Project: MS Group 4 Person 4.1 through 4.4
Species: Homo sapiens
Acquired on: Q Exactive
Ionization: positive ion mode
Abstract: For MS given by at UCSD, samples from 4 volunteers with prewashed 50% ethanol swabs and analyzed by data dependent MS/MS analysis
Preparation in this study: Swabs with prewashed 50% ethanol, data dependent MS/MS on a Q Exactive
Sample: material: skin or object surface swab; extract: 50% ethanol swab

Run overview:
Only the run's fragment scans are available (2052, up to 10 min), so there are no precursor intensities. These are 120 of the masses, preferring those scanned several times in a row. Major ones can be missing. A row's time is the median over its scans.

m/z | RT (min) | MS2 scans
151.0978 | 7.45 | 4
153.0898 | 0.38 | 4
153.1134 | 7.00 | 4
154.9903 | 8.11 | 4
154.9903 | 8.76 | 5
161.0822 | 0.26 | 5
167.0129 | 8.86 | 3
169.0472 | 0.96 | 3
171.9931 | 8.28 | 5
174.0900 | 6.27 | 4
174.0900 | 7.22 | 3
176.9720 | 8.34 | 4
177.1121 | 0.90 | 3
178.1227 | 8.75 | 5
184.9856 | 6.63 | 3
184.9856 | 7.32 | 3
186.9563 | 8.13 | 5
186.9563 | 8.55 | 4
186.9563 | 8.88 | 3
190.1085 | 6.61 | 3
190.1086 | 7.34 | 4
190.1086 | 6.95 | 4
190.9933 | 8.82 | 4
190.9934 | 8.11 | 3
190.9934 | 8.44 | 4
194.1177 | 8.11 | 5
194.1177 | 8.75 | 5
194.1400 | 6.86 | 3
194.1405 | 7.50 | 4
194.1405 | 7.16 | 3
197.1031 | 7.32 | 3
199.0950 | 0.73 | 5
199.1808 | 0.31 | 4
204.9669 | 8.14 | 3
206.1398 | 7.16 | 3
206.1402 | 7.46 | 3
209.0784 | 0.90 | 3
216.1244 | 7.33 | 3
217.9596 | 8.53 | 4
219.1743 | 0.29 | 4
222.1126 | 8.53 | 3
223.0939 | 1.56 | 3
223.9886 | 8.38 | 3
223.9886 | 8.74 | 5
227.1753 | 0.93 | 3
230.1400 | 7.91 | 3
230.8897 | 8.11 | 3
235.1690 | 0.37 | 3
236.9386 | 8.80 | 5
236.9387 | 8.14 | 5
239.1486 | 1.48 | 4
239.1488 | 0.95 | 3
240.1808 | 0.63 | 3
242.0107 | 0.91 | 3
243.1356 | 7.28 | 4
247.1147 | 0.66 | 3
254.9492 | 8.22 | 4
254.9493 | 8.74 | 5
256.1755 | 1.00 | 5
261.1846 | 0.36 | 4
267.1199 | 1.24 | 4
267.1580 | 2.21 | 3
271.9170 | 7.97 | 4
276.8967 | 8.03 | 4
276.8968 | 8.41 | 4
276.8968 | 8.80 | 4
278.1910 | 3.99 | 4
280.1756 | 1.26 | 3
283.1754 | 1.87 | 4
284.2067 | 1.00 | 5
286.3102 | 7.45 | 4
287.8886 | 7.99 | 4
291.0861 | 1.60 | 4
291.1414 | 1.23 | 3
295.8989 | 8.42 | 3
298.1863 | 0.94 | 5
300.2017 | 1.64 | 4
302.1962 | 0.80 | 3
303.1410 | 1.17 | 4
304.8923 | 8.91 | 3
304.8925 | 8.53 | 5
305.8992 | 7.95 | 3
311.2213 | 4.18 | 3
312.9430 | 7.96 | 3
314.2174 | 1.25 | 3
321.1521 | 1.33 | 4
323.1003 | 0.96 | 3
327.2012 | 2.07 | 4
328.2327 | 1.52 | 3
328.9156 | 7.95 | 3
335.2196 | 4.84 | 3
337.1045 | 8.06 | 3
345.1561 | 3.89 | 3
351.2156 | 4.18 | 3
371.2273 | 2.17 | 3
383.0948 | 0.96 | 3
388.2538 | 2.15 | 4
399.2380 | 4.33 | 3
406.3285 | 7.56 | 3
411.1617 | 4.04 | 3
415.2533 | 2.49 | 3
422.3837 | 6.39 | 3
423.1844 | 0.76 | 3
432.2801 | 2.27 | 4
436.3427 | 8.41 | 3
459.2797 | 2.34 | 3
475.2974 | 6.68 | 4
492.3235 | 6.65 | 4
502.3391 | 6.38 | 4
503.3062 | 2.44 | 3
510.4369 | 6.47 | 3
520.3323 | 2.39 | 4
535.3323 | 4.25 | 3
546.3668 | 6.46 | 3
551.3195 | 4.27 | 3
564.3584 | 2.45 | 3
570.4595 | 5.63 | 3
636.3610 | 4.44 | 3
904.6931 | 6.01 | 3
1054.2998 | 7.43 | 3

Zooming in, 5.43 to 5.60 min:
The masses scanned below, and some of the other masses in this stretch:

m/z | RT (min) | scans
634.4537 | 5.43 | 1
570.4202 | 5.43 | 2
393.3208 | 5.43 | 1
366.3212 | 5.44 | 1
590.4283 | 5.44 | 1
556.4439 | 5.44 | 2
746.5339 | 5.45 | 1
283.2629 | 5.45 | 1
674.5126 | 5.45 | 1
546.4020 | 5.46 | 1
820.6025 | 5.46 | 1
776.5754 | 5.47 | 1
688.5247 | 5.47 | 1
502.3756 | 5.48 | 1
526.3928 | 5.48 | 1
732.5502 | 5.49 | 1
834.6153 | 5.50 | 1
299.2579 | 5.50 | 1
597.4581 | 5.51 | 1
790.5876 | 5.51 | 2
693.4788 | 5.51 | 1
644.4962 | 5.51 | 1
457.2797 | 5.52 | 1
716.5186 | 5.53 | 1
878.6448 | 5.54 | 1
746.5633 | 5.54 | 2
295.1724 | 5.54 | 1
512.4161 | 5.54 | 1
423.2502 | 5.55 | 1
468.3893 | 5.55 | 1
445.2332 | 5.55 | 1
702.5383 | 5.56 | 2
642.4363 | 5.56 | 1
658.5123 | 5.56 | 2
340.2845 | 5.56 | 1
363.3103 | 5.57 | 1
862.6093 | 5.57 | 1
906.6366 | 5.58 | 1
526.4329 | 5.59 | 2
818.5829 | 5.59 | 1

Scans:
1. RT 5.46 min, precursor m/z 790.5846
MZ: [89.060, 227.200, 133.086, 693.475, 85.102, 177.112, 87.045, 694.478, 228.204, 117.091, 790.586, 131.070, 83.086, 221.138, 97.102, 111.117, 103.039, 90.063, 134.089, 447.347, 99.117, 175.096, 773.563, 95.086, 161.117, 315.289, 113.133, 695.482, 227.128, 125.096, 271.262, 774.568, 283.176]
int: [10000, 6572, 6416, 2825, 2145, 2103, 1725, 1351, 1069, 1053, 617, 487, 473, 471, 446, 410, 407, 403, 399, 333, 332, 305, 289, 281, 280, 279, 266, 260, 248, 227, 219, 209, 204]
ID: Tentatively CCCCCCCCCCCCCOCCOCCOCCOCCOCCOCCOCCOCCOCCOCCOCCOCCOCCO or a related isomer (C39H80O14, [M+NH4]+). Likely class: Organooxygen compounds.
Fragment ions: m/z 790.586 C39H84NO14+ precursor; m/z 227.200 C14H27O2+; m/z 221.138 C10H21O5+; m/z 131.070 C6H11O3+; m/z 117.091 C6H13O2+; m/z 111.117 C8H15+; m/z 103.039 C4H7O3+; m/z 97.102 C7H13+; m/z 89.060 C4H9O2+; m/z 87.045 C4H7O2+; m/z 85.102 C6H13+; m/z 83.086 C6H11+
Possible structures for C39H80O14 [M+NH4]+ (probability): 0.34 CCCCCCCCCCCCCOCCOCCOCCOCCOCCOCCOCCOCCOCCOCCOCCOCCOCCO; 0.05 CC(C)CCCCCCCCCCOCCOCCOCCOCCOCCOCCOCCOCCOCCOCCOCCOCCOCCO; 0.61 not listed

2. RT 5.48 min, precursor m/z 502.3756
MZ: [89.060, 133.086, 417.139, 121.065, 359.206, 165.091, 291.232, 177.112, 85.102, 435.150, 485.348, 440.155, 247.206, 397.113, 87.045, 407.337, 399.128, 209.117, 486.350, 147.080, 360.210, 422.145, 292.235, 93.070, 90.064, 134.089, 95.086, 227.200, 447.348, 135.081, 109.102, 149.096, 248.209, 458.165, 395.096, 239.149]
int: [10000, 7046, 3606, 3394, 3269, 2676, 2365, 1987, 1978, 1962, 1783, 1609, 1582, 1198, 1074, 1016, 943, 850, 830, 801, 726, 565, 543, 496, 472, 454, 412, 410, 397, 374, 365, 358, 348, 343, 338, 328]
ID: C27H52NO7+; most likely C27H48O7 as [M+NH4]+. No structure assigned. Likely class: Benzene and substituted derivatives.
Fragment ions: m/z 485.348 C27H49O7+ (NH3 lost); m/z 407.337 C22H47O6+ (C5H5NO lost); m/z 359.206 C18H31O7+; m/z 247.206 C17H27O+; m/z 227.200 C14H27O2+; m/z 209.117 C12H17O3+; m/z 165.091 C10H13O2+; m/z 147.080 C10H11O+; m/z 121.065 C8H9O+; m/z 95.086 C7H11+; m/z 93.070 C7H9+; m/z 87.045 C4H7O2+; m/z 85.102 C6H13+
Possible structures for C27H48O7 [M+NH4]+ (probability): 0.21 CCCCCCC(C)(C)c1ccc(OCCOCCOCCOCCOCCOCCO)cc1; 0.14 CCCCCCCCCc1ccc(OCCOCCOCCOCCOCCOCCO)cc1; 0.65 not listed

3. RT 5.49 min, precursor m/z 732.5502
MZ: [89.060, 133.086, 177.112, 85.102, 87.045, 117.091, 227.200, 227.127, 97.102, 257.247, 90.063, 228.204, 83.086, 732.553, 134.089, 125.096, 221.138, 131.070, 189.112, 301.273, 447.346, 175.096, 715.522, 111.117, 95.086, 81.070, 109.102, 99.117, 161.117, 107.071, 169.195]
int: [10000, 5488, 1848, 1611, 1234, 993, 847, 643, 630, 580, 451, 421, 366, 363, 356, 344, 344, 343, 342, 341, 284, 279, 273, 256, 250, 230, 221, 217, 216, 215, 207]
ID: Tentatively CCCCCCCCCCCCOCCOCCOCCOCCOCCOCCOCCOCCOCCOCCOCCOCCO or a related isomer (C36H74O13, [M+NH4]+). Likely class: Organooxygen compounds.
Fragment ions: m/z 732.553 C36H78NO13+ precursor; m/z 257.247 C16H33O2+; m/z 227.200 C14H27O2+; m/z 227.127 C12H19O4+; m/z 117.091 C6H13O2+; m/z 97.102 C7H13+; m/z 89.060 C4H9O2+; m/z 87.045 C4H7O2+; m/z 85.102 C6H13+

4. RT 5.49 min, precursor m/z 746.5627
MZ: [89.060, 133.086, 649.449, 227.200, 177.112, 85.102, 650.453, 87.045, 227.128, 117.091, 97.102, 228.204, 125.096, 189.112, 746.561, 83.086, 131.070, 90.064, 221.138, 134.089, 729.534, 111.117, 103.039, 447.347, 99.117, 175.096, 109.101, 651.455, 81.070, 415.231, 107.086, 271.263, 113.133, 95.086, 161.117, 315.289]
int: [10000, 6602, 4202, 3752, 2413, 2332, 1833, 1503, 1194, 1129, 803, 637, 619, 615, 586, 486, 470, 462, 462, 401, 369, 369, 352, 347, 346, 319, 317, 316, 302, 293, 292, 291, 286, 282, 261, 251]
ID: C37H80NO13+; most likely C37H76O13 as [M+NH4]+. No structure assigned.
Fragment ions: m/z 746.561 C37H80NO13+ precursor; m/z 227.200 C14H27O2+; m/z 227.128 C12H19O4+; m/z 221.138 C10H21O5+; m/z 189.112 C9H17O4+; m/z 131.070 C6H11O3+; m/z 125.096 C8H13O+; m/z 117.091 C6H13O2+; m/z 97.102 C7H13+; m/z 89.060 C4H9O2+; m/z 87.045 C4H7O2+; m/z 85.102 C6H13+; m/z 83.086 C6H11+
Possible structures for C37H76O13 [M+NH4]+ (probability): 0.37 CCCCCCCCCCCCCOCCOCCOCCOCCOCCOCCOCCOCCOCCOCCOCCOCCO; 0.04 CC(C)CCCCCCCCCCOCCOCCOCCOCCOCCOCCOCCOCCOCCOCCOCCOCCO; 0.59 not listed

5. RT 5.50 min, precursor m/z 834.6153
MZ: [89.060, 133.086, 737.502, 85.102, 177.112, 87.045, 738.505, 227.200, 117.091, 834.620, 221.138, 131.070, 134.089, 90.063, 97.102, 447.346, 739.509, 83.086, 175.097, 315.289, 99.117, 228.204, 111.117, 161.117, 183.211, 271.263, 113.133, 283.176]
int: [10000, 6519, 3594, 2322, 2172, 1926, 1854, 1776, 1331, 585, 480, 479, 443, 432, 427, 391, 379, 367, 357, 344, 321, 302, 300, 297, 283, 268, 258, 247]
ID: Tentatively CCCCCCCCCCCCCOCCOCCOCCOCCOCCOCCOCCOCCOCCOCCOCCOCCOCCOCCO or a related isomer (C41H84O15, [M+NH4]+). Likely class: Organooxygen compounds.
Fragment ions: m/z 834.620 C41H88NO15+ precursor; m/z 227.200 C14H27O2+; m/z 221.138 C10H21O5+; m/z 131.070 C6H11O3+; m/z 117.091 C6H13O2+; m/z 97.102 C7H13+; m/z 89.060 C4H9O2+; m/z 87.045 C4H7O2+; m/z 85.102 C6H13+
Possible structures for C41H84O15 [M+NH4]+ (probability): 0.37 CCCCCCCCCCCCCOCCOCCOCCOCCOCCOCCOCCOCCOCCOCCOCCOCCOCCOCCO; 0.05 CC(C)CCCCCCCCCCOCCOCCOCCOCCOCCOCCOCCOCCOCCOCCOCCOCCOCCOCCO; 0.58 not listed

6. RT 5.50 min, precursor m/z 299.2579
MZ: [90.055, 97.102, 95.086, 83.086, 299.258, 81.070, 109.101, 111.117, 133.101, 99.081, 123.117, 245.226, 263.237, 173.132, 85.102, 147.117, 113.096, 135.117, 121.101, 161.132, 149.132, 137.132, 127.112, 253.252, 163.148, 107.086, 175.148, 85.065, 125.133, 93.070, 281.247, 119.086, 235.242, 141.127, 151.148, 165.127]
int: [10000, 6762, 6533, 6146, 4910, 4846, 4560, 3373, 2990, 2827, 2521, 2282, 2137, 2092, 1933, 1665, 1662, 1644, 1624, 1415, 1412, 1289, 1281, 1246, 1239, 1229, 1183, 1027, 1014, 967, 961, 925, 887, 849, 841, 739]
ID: C18H35O3+; most likely C18H34O3 as [M+H]+. No structure assigned.
Fragment ions: m/z 299.258 C18H35O3+ precursor; m/z 281.247 C18H33O2+ (H2O lost); m/z 263.237 C18H31O+ (2 H2O lost); m/z 253.252 C17H33O+ (CH2O2 lost); m/z 245.226 C18H29+ (3 H2O lost); m/z 235.242 C17H31+ (CH2O2 + H2O lost); m/z 163.148 C12H19+; m/z 161.132 C12H17+; m/z 151.148 C11H19+; m/z 149.132 C11H17+; m/z 147.117 C11H15+; m/z 141.127 C9H17O+; m/z 137.132 C10H17+; m/z 135.117 C10H15+; m/z 127.112 C8H15O+; m/z 125.133 C9H17+; m/z 123.117 C9H15+; m/z 121.101 C9H13+; m/z 119.086 C9H11+; m/z 113.096 C7H13O+; m/z 111.117 C8H15+; m/z 109.101 C8H13+; m/z 107.086 C8H11+; m/z 99.081 C6H11O+; m/z 97.102 C7H13+; m/z 95.086 C7H11+; m/z 93.070 C7H9+; m/z 85.102 C6H13+; m/z 85.065 C5H9O+; m/z 83.086 C6H11+; m/z 81.070 C6H9+

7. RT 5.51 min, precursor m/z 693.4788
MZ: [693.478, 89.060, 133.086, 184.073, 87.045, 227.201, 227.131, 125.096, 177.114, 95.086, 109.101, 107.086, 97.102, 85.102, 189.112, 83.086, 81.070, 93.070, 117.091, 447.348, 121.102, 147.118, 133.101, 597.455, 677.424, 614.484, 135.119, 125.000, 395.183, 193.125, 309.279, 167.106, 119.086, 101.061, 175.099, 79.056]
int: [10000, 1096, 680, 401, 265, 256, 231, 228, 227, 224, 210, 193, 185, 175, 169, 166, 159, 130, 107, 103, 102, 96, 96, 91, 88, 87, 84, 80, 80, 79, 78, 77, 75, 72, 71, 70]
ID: Small ions: 121.102 C9H13+, 119.086 C9H11+, 109.101 C8H13+, 107.086 C8H11+, 97.102 C7H13+, 95.086 C7H11+, 93.070 C7H9+, 89.060 C4H9O2+, 87.045 C4H7O2+, 85.102 C6H13+, 83.086 C6H11+, 81.070 C6H9+. No formula scored well. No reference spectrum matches.

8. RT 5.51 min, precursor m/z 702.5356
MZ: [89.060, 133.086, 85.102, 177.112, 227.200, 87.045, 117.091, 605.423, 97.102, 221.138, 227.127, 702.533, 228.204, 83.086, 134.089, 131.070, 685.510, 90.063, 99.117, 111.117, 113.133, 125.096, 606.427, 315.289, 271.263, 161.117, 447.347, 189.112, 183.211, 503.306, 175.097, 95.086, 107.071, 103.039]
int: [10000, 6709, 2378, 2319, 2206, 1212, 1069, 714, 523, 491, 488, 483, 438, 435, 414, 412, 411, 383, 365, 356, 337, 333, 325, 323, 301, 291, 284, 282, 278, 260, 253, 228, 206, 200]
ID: C35H76NO12+; most likely C35H72O12 as [M+NH4]+. No structure assigned.
Fragment ions: m/z 702.533 C35H76NO12+ precursor; m/z 685.510 C35H73O12+ (NH3 lost); m/z 227.200 C14H27O2+; m/z 227.127 C12H19O4+; m/z 221.138 C10H21O5+; m/z 131.070 C6H11O3+; m/z 117.091 C6H13O2+; m/z 97.102 C7H13+; m/z 89.060 C4H9O2+; m/z 87.045 C4H7O2+; m/z 85.102 C6H13+; m/z 83.086 C6H11+
Possible structures for C35H72O12 [M+NH4]+ (probability): 0.47 CCCCCCCCCCCCCOCCOCCOCCOCCOCCOCCOCCOCCOCCOCCOCCO; 0.04 CC(C)CCCCCCCCCCOCCOCCOCCOCCOCCOCCOCCOCCOCCOCCOCCO; 0.49 not listed

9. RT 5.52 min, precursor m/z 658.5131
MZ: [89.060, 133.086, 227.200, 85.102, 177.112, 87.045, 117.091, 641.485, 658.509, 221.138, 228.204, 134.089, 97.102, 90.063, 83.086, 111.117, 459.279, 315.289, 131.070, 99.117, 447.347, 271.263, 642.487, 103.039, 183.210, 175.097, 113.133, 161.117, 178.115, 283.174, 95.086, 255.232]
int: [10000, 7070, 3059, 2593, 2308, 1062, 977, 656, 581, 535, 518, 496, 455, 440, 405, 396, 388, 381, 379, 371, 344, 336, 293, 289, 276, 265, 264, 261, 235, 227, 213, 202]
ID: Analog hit: Polidocanol | CCCCCCCCCCCCOCCOCCOCCOCCOCCOCCOCCOCCOCCO | [M+NH4]+ | delta +58.0419 | +C3H6O. Ion C33H72NO11+, neutral C33H68O11. The scaffold is a hypothesis.
Fragment ions: m/z 658.509 C33H72NO11+ precursor; m/z 641.485 C33H69O11+ (NH3 lost); m/z 315.289 C19H39O3+; m/z 283.174 C12H27O7+; m/z 271.263 C17H35O2+; m/z 221.138 C10H21O5+; m/z 175.097 C8H15O4+; m/z 161.117 C8H17O3+; m/z 131.070 C6H11O3+; m/z 117.091 C6H13O2+; m/z 113.133 C8H17+; m/z 111.117 C8H15+; m/z 99.117 C7H15+; m/z 97.102 C7H13+; m/z 89.060 C4H9O2+; m/z 87.045 C4H7O2+; m/z 85.102 C6H13+; m/z 83.086 C6H11+

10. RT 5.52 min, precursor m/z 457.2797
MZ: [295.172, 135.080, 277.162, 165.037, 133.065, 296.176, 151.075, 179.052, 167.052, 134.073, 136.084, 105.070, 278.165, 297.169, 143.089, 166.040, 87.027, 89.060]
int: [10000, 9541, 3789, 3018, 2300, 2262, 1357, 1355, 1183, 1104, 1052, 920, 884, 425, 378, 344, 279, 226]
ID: C25H45O3S2+; most likely C25H44O3S2 as [M+H]+. No structure assigned.
Fragment ions: m/z 295.172 C17H27O2S+; m/z 277.162 C17H25OS+; m/z 179.052 C10H11OS+; m/z 167.052 C9H11OS+; m/z 165.037 C9H9OS+; m/z 151.075 C9H11O2+; m/z 135.080 C9H11O+; m/z 134.073 C9H10O+•; m/z 133.065 C9H9O+; m/z 105.070 C8H9+

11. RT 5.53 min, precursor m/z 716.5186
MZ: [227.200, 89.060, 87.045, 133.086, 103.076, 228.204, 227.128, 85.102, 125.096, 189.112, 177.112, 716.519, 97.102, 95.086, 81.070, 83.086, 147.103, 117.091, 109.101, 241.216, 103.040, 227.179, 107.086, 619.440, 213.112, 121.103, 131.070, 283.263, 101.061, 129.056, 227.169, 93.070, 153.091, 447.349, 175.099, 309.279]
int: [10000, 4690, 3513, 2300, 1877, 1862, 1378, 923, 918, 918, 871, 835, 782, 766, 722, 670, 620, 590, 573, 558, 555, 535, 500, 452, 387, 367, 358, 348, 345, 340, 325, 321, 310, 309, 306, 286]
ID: Small ions: 109.101 C8H13+, 107.086 C8H11+, 97.102 C7H13+, 95.086 C7H11+, 89.060 C4H9O2+, 87.045 C4H7O2+, 85.102 C6H13+, 83.086 C6H11+, 81.070 C6H9+. Tentative formulas, best first: C39H75NO8P+, score 0.17. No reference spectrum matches.

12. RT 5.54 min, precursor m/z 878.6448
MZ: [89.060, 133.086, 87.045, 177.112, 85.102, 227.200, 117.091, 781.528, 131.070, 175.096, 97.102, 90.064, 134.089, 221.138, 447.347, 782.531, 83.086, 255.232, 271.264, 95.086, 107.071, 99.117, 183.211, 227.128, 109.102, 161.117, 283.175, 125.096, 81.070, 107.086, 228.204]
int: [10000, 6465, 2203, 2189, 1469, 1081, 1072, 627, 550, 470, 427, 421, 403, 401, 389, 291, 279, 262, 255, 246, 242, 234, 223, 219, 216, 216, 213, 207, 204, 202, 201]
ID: C43H92NO16+; most likely C43H88O16 as [M+NH4]+. No structure assigned.
Fragment ions: m/z 227.200 C14H27O2+; m/z 221.138 C10H21O5+; m/z 175.096 C8H15O4+; m/z 131.070 C6H11O3+; m/z 117.091 C6H13O2+; m/z 97.102 C7H13+; m/z 89.060 C4H9O2+; m/z 87.045 C4H7O2+; m/z 85.102 C6H13+
Possible structures for C43H88O16 [M+NH4]+ (probability): 0.36 CCCCCCCCCCCCCOCCOCCOCCOCCOCCOCCOCCOCCOCCOCCOCCOCCOCCOCCOCCO; 0.07 CC(C)CCCCCCCCCCOCCOCCOCCOCCOCCOCCOCCOCCOCCOCCOCCOCCOCCOCCOCCO; 0.57 not listed

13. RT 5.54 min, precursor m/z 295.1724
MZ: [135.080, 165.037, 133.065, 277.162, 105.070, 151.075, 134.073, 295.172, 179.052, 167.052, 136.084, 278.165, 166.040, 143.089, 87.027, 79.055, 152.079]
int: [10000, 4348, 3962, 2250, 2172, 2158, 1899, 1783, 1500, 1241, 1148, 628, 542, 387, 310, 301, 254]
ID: Best ion formula, uncertain: C17H27O2S+.
Fragment ions: m/z 295.172 C17H27O2S+ precursor; m/z 277.162 C17H25OS+ (H2O lost); m/z 179.052 C10H11OS+; m/z 167.052 C9H11OS+; m/z 165.037 C9H9OS+; m/z 151.075 C9H11O2+; m/z 135.080 C9H11O+; m/z 134.073 C9H10O+•; m/z 133.065 C9H9O+; m/z 105.070 C8H9+

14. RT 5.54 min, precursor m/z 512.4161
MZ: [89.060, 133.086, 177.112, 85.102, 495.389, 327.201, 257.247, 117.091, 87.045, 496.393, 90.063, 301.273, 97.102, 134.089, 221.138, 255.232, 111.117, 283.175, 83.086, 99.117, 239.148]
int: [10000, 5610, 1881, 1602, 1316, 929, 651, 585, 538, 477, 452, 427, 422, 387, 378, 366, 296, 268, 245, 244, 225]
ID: Likely Dodecylheptaglycol, CCCCCCCCCCCCOCCOCCOCCOCCOCCOCCOCCO or a close isomer (C26H54O8, [M+NH4]+). Likely class: Organooxygen compounds.
Fragment ions: m/z 495.389 C26H55O8+ (NH3 lost); m/z 327.201 C14H31O8+; m/z 257.247 C16H33O2+; m/z 117.091 C6H13O2+; m/z 97.102 C7H13+; m/z 89.060 C4H9O2+; m/z 87.045 C4H7O2+; m/z 85.102 C6H13+

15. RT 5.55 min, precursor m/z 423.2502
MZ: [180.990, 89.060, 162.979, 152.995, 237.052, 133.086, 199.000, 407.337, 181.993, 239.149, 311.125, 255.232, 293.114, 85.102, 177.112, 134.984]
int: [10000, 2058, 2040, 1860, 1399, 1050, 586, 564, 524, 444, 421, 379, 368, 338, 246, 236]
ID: Tentatively dibutyl 2-dibutoxyphosphorylbutanedioate, CCCCOC(=O)CC(C(=O)OCCCC)P(=O)(OCCCC)OCCCC (C20H39O7P, [M+H]+).
Fragment ions: m/z 311.125 C12H24O7P+; m/z 237.052 C8H14O6P+; m/z 199.000 C4H8O7P+; m/z 180.990 C4H6O6P+; m/z 162.979 C4H4O5P+; m/z 152.995 C3H6O5P+; m/z 89.060 C4H9O2+
Possible structures for C20H39O7P [M+H]+ (probability): 0.54 dibutyl 2-dibutoxyphosphorylbutanedioate, CCCCOC(=O)CC(C(=O)OCCCC)P(=O)(OCCCC)OCCCC; 0.46 not listed

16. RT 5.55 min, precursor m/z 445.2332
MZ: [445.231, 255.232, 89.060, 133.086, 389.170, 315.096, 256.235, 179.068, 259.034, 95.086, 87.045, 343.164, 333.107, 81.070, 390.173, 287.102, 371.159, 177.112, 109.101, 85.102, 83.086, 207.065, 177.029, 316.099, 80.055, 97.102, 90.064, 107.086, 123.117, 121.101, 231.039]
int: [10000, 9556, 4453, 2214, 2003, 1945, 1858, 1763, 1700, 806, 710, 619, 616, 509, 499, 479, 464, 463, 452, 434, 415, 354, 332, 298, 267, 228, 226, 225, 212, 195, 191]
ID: Comes out with scan 15, and the two masses fit one molecule, C20H39O7P, as [M+H]+ there and [M+Na]+ here. That would make the ion C20H39NaO7P+.
Fragment ions: m/z 445.231 C20H39NaO7P+ precursor; m/z 389.170 C16H31NaO7P+ (C4H8 lost); m/z 371.159 C16H29NaO6P+ (C4H10O lost); m/z 343.164 C15H29NaO5P+; m/z 333.107 C12H23NaO7P+; m/z 315.096 C12H21NaO6P+; m/z 287.102 C11H21NaO5P+; m/z 259.034 C8H13NaO6P+; m/z 255.232 C16H31O2+; m/z 179.068 C8H12NaO3+; m/z 109.101 C8H13+; m/z 95.086 C7H11+; m/z 89.060 C4H9O2+; m/z 87.045 C4H7O2+; m/z 85.102 C6H13+; m/z 83.086 C6H11+; m/z 81.070 C6H9+
Possible structures for C20H39O7P [M+Na]+ (probability): 0.43 dibutyl 2-dibutoxyphosphorylbutanedioate, CCCCOC(=O)CC(C(=O)OCCCC)P(=O)(OCCCC)OCCCC; 0.05 CC(C)COC(=O)CC(C(=O)OCC(C)C)P(=O)(OCC(C)C)OCC(C)C (in silico); 0.52 not listed

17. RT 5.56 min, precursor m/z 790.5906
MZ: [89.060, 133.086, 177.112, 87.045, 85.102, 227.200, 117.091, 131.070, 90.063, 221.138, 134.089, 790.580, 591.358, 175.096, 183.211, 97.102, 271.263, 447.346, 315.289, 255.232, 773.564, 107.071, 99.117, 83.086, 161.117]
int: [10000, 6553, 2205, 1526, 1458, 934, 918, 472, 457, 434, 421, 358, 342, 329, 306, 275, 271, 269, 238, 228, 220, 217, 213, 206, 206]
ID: C39H84NO14+; most likely C39H80O14 as [M+NH4]+. No structure assigned.
Fragment ions: m/z 227.200 C14H27O2+; m/z 221.138 C10H21O5+; m/z 131.070 C6H11O3+; m/z 117.091 C6H13O2+; m/z 89.060 C4H9O2+; m/z 87.045 C4H7O2+; m/z 85.102 C6H13+
Possible structures for C39H80O14 [M+NH4]+ (probability): 0.45 CCCCCCCCCCCCCOCCOCCOCCOCCOCCOCCOCCOCCOCCOCCOCCOCCOCCO; 0.05 CC(C)CCCCCCCCCCOCCOCCOCCOCCOCCOCCOCCOCCOCCOCCOCCOCCOCCO; 0.50 not listed

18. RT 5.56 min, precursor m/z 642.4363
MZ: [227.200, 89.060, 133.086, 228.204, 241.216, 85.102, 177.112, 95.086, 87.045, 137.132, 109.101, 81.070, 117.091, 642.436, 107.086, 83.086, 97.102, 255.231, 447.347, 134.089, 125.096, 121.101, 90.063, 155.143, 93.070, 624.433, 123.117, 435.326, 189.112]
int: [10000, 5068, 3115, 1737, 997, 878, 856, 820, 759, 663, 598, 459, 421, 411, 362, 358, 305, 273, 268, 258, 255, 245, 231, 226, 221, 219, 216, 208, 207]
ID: Small ions: 137.132 C10H17+, 109.101 C8H13+, 95.086 C7H11+, 89.060 C4H9O2+, 87.045 C4H7O2+, 85.102 C6H13+. No formula scored well. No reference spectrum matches.

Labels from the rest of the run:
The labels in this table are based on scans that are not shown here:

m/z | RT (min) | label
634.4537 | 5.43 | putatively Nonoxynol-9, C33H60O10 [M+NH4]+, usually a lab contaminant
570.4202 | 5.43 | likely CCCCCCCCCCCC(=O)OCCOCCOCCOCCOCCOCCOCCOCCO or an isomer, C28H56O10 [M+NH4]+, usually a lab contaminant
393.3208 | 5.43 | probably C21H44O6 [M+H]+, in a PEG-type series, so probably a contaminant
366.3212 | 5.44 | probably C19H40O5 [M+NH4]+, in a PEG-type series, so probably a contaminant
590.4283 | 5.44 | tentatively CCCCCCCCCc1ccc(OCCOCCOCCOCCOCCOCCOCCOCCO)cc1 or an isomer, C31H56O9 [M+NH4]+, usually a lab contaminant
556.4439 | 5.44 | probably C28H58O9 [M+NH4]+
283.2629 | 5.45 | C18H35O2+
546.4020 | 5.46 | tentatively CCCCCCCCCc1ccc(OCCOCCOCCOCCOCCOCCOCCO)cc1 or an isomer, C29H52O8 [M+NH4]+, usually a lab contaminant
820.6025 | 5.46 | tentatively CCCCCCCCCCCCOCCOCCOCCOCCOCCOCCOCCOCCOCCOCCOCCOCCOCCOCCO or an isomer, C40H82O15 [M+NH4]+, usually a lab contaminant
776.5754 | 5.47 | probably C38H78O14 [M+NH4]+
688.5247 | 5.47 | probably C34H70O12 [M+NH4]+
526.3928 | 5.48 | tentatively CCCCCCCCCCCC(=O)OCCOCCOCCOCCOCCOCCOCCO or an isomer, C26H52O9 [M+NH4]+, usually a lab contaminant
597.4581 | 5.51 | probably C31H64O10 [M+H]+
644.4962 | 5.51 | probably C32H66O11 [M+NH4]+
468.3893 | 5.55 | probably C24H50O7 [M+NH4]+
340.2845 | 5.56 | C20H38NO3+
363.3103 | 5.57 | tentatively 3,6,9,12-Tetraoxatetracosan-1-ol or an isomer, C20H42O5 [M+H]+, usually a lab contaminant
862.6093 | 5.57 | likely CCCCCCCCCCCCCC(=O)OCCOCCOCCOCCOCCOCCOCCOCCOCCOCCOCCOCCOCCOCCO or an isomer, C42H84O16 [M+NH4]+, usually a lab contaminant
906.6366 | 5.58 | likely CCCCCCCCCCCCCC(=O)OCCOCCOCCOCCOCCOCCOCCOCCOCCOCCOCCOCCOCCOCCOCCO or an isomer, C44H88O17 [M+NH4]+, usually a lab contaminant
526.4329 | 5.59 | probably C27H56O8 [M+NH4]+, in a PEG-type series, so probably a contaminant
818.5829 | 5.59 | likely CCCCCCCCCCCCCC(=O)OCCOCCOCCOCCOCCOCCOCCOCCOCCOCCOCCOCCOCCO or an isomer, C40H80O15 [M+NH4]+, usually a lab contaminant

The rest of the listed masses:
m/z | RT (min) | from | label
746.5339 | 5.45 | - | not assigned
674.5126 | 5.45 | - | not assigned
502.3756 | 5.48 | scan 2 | probably C27H48O7 [M+NH4]+, in a PEG-type series, so probably a contaminant
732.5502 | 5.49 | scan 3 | tentatively CCCCCCCCCCCCOCCOCCOCCOCCOCCOCCOCCOCCOCCOCCOCCOCCO or an isomer, C36H74O13 [M+NH4]+, usually a lab contaminant
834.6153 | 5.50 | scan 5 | tentatively CCCCCCCCCCCCCOCCOCCOCCOCCOCCOCCOCCOCCOCCOCCOCCOCCOCCOCCO or an isomer, C41H84O15 [M+NH4]+, usually a lab contaminant
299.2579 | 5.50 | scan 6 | probably C18H34O3 [M+H]+
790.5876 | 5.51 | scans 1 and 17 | tentatively CCCCCCCCCCCCCOCCOCCOCCOCCOCCOCCOCCOCCOCCOCCOCCOCCOCCO or an isomer, C39H80O14 [M+NH4]+, usually a lab contaminant
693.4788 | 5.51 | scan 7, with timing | probably [M+Na]+ of the molecule that gives 688.5247 (C34H70O12)
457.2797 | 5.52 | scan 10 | probably C25H44O3S2 [M+H]+
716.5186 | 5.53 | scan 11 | not assigned
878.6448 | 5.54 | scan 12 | probably C43H88O16 [M+NH4]+
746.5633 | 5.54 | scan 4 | probably C37H76O13 [M+NH4]+
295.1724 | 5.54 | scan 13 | tentatively C17H27O2S+
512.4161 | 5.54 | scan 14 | likely Dodecylheptaglycol or an isomer, C26H54O8 [M+NH4]+, usually a lab contaminant
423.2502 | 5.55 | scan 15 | tentatively dibutyl 2-dibutoxyphosphorylbutanedioate, C20H39O7P [M+H]+, usually a lab contaminant
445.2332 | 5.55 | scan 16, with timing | probably [M+Na]+ of the molecule that gives 423.2502 (tentatively dibutyl 2-dibutoxyphosphorylbutanedioate), usually a lab contaminant
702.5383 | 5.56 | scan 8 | probably C35H72O12 [M+NH4]+
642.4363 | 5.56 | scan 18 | not assigned
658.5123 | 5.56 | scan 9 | probably C33H68O11 [M+NH4]+

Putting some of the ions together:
- At 5.47 min, 2 masses probably come from one molecule, C34H70O12: 688.5247 [M+NH4]+ and 693.4788 [M+Na]+.
- At 5.55 min, 2 masses probably come from one molecule, tentatively dibutyl 2-dibutoxyphosphorylbutanedioate (C20H39O7P), usually a lab contaminant: 423.2502 [M+H]+ and 445.2332 [M+Na]+.